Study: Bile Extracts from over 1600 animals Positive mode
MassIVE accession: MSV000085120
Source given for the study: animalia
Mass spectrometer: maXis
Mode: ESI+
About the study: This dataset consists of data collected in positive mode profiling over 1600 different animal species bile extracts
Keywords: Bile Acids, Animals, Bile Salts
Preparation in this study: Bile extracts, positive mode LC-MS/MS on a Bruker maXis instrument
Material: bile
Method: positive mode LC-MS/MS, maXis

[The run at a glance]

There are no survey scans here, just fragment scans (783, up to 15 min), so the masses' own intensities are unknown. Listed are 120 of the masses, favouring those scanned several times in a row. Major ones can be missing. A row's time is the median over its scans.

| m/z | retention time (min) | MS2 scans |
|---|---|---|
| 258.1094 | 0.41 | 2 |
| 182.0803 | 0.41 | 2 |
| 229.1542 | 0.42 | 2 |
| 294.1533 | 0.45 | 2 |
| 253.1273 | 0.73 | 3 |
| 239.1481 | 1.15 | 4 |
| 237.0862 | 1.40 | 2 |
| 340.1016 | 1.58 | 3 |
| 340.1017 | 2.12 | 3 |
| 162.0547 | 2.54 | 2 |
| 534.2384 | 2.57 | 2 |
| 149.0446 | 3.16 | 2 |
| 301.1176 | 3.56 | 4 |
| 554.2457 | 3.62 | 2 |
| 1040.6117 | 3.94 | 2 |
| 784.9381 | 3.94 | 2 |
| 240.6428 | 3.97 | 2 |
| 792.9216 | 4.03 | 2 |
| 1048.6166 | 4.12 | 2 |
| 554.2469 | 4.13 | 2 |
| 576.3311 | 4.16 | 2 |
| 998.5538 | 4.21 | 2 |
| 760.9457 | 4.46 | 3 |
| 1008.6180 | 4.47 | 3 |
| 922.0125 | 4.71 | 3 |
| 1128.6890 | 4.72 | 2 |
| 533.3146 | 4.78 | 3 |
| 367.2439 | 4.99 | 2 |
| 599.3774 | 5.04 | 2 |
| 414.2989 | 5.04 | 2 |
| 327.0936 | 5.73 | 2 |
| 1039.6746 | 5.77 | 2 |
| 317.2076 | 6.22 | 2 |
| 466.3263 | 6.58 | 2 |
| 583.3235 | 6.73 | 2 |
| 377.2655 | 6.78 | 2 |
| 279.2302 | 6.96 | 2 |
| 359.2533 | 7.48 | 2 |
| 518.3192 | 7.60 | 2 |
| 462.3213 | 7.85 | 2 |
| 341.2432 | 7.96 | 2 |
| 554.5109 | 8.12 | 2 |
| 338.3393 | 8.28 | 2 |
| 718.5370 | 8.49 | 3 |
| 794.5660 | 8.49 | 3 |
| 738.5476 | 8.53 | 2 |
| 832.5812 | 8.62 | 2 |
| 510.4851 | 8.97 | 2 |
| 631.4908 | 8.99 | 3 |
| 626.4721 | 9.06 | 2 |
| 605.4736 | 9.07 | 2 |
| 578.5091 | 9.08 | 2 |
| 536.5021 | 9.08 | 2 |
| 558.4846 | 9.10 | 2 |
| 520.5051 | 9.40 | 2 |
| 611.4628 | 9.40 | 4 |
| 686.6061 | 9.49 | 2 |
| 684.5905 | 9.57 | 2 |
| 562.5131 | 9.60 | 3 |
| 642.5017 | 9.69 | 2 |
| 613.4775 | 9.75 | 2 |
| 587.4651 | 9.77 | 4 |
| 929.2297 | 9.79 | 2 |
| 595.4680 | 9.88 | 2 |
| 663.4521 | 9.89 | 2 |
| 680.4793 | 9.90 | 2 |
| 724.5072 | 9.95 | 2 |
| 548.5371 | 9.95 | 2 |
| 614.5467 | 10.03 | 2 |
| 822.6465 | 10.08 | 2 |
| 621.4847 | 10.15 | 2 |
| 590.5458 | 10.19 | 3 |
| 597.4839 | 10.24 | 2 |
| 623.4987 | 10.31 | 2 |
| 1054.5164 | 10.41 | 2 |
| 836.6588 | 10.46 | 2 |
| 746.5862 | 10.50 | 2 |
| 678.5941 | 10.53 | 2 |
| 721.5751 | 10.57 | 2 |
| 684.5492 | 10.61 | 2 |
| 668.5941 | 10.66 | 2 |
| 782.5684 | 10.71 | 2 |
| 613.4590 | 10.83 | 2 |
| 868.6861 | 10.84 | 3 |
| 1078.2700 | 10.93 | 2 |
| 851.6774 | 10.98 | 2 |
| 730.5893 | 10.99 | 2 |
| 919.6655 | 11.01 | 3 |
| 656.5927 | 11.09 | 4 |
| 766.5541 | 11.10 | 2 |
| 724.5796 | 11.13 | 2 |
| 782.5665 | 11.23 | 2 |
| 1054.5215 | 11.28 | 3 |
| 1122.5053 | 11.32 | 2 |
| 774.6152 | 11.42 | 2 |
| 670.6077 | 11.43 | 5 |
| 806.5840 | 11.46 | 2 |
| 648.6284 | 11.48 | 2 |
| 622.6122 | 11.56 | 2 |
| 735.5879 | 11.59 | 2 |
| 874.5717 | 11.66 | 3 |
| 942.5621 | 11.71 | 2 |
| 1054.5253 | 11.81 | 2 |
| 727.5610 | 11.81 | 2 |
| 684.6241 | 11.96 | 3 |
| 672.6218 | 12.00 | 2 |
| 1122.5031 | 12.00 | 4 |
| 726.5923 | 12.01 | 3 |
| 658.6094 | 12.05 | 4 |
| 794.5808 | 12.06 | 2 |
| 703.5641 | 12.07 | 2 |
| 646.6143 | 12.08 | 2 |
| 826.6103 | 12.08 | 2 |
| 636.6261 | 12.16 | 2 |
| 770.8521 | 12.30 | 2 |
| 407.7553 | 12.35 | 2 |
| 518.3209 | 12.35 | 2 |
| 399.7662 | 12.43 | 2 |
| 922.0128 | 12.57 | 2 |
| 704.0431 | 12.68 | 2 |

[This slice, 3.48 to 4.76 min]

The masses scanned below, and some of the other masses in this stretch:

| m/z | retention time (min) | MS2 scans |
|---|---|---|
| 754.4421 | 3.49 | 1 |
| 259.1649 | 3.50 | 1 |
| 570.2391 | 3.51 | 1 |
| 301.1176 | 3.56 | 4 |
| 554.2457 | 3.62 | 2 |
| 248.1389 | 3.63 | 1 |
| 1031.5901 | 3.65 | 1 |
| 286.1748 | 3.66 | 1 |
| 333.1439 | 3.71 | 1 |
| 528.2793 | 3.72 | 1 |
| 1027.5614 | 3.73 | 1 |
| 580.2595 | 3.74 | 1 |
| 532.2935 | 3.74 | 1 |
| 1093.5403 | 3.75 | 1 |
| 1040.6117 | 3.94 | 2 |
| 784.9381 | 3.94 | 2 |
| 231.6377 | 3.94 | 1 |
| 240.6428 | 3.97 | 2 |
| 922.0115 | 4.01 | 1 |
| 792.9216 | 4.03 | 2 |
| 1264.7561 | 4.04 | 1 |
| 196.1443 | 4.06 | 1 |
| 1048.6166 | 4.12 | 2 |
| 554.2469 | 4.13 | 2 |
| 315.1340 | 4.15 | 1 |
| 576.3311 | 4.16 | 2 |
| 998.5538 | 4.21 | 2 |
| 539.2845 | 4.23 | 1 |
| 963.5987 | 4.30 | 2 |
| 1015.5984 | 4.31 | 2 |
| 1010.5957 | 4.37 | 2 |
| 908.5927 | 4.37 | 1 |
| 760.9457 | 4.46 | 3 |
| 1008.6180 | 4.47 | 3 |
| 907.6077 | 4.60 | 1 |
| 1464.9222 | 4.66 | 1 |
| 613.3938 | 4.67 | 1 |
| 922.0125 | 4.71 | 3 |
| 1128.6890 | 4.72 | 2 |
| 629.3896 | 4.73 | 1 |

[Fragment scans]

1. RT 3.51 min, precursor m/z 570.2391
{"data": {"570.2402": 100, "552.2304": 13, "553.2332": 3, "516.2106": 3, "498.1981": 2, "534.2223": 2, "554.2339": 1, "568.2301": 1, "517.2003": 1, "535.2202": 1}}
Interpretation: Mass differences fit H2O to 552.2304, 3 H2O to 516.2106. Tentative formulas, best first: C29H36N3O9+ 0.11. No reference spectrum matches.

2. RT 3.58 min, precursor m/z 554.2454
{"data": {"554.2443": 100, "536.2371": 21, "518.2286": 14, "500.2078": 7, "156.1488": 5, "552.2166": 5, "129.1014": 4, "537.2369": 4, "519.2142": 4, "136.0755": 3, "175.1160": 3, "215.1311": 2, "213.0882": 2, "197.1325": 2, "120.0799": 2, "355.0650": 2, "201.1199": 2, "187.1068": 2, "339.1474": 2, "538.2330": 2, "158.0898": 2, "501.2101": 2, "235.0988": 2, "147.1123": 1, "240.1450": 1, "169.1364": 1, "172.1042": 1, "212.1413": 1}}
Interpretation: Ion C28H31F3N7O2+; neutral C28H30F3N7O2, RDBE 16; structure open.

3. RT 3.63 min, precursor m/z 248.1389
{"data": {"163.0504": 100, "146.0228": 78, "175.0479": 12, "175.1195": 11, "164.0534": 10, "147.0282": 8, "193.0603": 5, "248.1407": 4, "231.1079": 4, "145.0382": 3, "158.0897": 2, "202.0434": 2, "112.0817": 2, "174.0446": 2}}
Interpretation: Assigned product ions: 175.0479 C9H7N2O2+, 163.0504 C8H7N2O2+. Best ion formula, uncertain: C13H18N3O2+.

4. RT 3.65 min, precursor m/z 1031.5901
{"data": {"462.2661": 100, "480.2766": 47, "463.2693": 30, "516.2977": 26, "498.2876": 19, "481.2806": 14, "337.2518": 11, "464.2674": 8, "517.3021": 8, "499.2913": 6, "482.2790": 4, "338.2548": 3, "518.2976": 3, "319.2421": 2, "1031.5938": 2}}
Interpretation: Ion formula C52H91N2O14S2+; adduct and structure open. Likely class: Steroids and steroid derivatives.

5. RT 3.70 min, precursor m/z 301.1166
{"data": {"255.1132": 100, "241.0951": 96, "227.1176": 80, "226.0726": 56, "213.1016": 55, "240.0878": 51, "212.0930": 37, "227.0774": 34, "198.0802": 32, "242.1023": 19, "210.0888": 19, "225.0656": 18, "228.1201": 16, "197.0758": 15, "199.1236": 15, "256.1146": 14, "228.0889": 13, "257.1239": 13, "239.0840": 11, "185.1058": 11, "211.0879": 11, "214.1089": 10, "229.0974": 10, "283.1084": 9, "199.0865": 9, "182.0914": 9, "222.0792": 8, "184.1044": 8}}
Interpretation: Mass differences fit C2H4O2 to 241.0951, C2H2O3 to 227.1176. Likely formula C16H16N2O4 ([M+H]+, ion C16H17N2O4+).

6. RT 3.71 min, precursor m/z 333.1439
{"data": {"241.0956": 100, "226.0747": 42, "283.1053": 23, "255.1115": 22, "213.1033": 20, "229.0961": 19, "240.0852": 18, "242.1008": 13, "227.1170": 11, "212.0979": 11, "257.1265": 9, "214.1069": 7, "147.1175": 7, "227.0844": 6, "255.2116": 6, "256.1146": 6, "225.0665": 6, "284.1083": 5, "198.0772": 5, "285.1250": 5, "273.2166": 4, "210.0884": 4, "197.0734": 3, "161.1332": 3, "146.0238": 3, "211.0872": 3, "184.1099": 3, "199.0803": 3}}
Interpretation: Assigned ions: 283.1053 C16H15N2O3+, 255.1115 C15H15N2O2+, 241.0956 C14H13N2O2+, 213.1033 C13H13N2O+. Likely formula C17H20N2O5 ([M+H]+, ion C17H21N2O5+).

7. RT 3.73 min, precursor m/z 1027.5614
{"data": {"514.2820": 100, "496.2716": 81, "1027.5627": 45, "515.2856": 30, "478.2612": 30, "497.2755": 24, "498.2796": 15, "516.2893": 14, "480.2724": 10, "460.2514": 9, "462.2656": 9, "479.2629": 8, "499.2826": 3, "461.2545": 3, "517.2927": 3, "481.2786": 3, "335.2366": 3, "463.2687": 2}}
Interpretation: Ion formula C52H87N2O14S2+; adduct and structure open. Likely class: Steroids and steroid derivatives.

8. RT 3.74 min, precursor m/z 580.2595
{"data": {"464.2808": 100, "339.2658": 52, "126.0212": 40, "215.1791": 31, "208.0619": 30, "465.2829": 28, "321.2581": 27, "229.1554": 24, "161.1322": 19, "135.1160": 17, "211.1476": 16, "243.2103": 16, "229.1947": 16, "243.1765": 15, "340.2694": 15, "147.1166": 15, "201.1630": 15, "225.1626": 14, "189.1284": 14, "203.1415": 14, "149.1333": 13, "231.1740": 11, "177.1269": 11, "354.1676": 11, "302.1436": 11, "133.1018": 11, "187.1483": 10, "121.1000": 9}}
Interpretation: Level 2: C26H45NO9S2 | [M+H]+ | C12CCC3CC(OS(=O)(=O)O)CCC3(C)C1CC(O)C1(C)C(C(C)CCC(=O)NCCS(=O)(=O)O)CCC21

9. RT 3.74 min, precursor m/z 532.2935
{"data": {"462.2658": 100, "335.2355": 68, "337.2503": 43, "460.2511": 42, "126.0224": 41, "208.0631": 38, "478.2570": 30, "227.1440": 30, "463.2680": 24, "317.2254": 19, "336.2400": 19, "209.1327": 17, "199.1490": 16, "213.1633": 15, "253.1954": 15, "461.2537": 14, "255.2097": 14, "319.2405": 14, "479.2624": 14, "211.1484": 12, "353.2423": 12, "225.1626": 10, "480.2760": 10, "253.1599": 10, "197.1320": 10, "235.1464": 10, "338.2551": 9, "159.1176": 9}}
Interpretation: Mass differences fit 3 H2O to 478.2570. Likely formula C26H45NO8S ([M+H]+, ion C26H46NO8S+). Likely class: Steroids and steroid derivatives.
Structure candidates for C26H45NO8S [M+H]+, most likely first:
CC(CCC(=O)NCCS(=O)(=O)O)C1CCC2(O)C3C(O)CC4CC(O)CC(O)C4(C)C3CCC12C 6%
CC(CCC(=O)NCCS(=O)(=O)O)C1CCC2C3C(O)C(O)C4CC(O)CCC4(C)C3CC(O)C12C (in silico) 5%
CC(CCC(=O)NCCS(=O)(=O)O)C1CCC2C3C(O)CC4C(O)C(O)CCC4(C)C3CC(O)C12C 3%
other 86%

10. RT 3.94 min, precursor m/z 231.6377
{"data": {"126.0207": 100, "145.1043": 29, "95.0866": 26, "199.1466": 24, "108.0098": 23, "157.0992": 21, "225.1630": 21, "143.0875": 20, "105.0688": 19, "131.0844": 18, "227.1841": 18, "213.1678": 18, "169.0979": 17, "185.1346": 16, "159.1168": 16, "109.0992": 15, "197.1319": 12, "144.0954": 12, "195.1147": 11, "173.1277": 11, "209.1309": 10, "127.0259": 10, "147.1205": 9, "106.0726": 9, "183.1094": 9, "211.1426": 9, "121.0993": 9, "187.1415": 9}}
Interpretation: No formula scored well. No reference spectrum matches.

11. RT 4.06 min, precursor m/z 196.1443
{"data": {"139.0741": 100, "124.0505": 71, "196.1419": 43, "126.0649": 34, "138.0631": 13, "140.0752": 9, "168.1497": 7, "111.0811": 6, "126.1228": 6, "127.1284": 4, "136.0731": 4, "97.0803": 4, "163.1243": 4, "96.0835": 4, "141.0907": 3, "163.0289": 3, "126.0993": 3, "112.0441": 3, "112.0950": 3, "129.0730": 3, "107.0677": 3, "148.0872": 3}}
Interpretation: Likely formula C10H17N3O ([M+H]+, ion C10H18N3O+).

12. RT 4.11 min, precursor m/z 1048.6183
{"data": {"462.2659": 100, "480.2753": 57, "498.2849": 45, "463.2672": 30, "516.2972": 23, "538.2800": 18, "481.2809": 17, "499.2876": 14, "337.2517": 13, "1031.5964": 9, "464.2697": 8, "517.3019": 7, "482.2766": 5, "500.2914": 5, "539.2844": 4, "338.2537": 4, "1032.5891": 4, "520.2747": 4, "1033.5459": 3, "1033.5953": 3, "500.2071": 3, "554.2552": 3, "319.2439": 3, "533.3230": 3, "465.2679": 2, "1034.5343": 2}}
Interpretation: Ion formula C52H94N3O14S2+; adduct and structure open. This ion alone may not settle the call.

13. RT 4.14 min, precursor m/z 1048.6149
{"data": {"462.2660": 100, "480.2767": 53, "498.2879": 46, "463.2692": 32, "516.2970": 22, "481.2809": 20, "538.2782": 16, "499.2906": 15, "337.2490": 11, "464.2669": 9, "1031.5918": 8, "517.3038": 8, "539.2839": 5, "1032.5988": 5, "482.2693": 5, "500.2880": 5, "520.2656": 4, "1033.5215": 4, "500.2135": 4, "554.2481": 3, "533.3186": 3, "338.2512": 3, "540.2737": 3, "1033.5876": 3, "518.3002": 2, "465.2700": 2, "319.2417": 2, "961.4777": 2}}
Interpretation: Ion formula C52H94N3O14S2+; adduct and structure open. This ion alone may not settle the call.

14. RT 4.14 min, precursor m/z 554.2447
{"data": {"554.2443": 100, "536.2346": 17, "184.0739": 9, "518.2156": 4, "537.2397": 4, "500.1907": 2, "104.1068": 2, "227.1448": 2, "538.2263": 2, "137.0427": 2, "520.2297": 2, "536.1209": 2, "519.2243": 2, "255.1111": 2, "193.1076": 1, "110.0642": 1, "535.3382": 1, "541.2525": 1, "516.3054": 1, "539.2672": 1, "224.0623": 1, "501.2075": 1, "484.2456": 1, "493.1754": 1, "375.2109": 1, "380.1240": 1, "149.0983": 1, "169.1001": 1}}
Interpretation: Mass differences fit H2O to 536.2346. By mass alone: 104.1068 C5H14NO+. No formula scored well. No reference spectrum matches.

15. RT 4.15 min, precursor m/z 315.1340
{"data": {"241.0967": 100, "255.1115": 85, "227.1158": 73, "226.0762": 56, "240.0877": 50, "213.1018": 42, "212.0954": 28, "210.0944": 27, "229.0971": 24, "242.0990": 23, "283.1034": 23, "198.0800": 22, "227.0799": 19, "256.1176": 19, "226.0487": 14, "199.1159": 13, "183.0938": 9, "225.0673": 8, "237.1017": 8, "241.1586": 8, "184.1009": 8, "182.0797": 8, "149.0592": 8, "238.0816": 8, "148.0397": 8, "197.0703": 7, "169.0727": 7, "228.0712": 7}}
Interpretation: Likely formula C17H18N2O4 ([M+H]+, ion C17H19N2O4+).

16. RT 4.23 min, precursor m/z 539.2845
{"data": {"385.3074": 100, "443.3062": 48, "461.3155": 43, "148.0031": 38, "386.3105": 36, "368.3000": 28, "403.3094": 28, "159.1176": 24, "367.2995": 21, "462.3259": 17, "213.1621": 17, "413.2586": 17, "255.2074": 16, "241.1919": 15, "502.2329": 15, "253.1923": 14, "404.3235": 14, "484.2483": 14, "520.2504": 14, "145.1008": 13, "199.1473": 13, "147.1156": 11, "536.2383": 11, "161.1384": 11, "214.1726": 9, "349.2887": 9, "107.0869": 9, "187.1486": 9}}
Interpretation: By mass alone: 161.1384 C6H17N4O+, 145.1008 C11H13+. No formula scored well. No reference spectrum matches.

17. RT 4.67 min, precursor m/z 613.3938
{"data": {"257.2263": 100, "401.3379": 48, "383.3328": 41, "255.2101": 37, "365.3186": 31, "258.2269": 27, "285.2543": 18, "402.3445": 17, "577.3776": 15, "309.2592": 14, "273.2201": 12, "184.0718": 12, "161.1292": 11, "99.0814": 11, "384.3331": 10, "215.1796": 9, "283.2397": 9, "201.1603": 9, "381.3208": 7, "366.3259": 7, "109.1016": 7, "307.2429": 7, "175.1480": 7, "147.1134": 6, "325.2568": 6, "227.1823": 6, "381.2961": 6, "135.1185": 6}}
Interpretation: Likely formula C33H56O10 ([M+H]+, ion C33H57O10+). Likely class: Steroids and steroid derivatives.

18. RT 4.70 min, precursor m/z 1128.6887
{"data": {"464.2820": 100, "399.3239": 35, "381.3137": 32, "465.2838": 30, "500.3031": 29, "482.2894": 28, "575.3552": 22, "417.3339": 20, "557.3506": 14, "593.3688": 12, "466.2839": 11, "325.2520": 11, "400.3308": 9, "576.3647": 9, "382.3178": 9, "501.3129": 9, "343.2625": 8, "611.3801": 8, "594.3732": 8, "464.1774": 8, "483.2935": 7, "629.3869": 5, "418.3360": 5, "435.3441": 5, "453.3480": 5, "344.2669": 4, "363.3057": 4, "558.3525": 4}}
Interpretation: Best ion formula, uncertain: C58H102N3O14S2+. This ion alone may not settle the call.

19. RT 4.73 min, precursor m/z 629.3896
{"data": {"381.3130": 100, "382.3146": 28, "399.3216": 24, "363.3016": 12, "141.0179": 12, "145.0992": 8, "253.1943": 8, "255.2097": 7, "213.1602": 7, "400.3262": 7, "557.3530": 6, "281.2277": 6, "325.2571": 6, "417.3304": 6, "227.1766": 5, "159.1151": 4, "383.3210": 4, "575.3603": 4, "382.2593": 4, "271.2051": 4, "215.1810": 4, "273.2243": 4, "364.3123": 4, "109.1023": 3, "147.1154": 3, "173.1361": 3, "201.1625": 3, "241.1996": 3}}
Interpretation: Fragment formulas: 399.3216 C27H43O2+, 145.0992 C11H13+, 141.0179 C6H5O4+. Likely formula C33H56O11 ([M+H]+, ion C33H57O11+). Some main peaks are unassigned, so the spectrum may be mixed.

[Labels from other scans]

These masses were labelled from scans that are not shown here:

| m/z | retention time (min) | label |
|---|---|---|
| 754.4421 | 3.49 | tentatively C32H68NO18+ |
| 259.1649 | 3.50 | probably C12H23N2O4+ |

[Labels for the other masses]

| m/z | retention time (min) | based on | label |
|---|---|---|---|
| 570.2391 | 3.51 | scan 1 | unknown |
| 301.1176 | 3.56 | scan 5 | probably C16H16N2O4 [M+H]+ |
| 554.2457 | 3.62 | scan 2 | C28H31F3N7O2+ |
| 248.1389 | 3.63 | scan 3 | tentatively C13H18N3O2+ |
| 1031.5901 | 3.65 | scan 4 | C52H91N2O14S2+ |
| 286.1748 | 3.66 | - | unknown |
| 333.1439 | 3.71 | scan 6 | probably C17H20N2O5 [M+H]+ |
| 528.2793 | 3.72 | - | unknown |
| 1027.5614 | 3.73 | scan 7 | C52H87N2O14S2+ |
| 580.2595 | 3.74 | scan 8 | putatively CC(CCC(=O)NCCS(=O)(=O)O)C1CCC2C3CCC4CC(OS(=O)(=O)O)CCC4(C)C3CC(O)C12C, C26H45NO9S2 [M+H]+ |
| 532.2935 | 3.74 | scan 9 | probably C26H45NO8S [M+H]+ |
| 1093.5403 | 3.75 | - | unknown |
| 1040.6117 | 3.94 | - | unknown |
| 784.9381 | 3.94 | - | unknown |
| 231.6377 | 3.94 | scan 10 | unknown |
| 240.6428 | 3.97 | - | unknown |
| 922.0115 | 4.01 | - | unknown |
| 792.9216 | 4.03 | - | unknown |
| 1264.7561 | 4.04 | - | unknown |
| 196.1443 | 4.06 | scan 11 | probably C10H17N3O [M+H]+ |
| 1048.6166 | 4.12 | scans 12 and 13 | probably C52H94N3O14S2+ |
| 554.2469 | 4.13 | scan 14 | unknown |
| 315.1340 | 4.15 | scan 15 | probably C17H18N2O4 [M+H]+ |
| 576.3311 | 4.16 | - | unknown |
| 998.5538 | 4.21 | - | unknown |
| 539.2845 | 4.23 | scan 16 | unknown |
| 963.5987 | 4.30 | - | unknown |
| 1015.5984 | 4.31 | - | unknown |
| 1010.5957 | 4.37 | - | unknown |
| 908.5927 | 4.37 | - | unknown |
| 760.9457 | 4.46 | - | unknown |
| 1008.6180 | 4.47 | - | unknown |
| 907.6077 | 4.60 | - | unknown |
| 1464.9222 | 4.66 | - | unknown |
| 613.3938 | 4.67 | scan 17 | probably C33H56O10 [M+H]+ |
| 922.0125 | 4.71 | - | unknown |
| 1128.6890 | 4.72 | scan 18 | tentatively C58H102N3O14S2+ |
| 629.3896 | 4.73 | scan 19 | probably C33H56O11 [M+H]+ (the spectrum may be mixed) |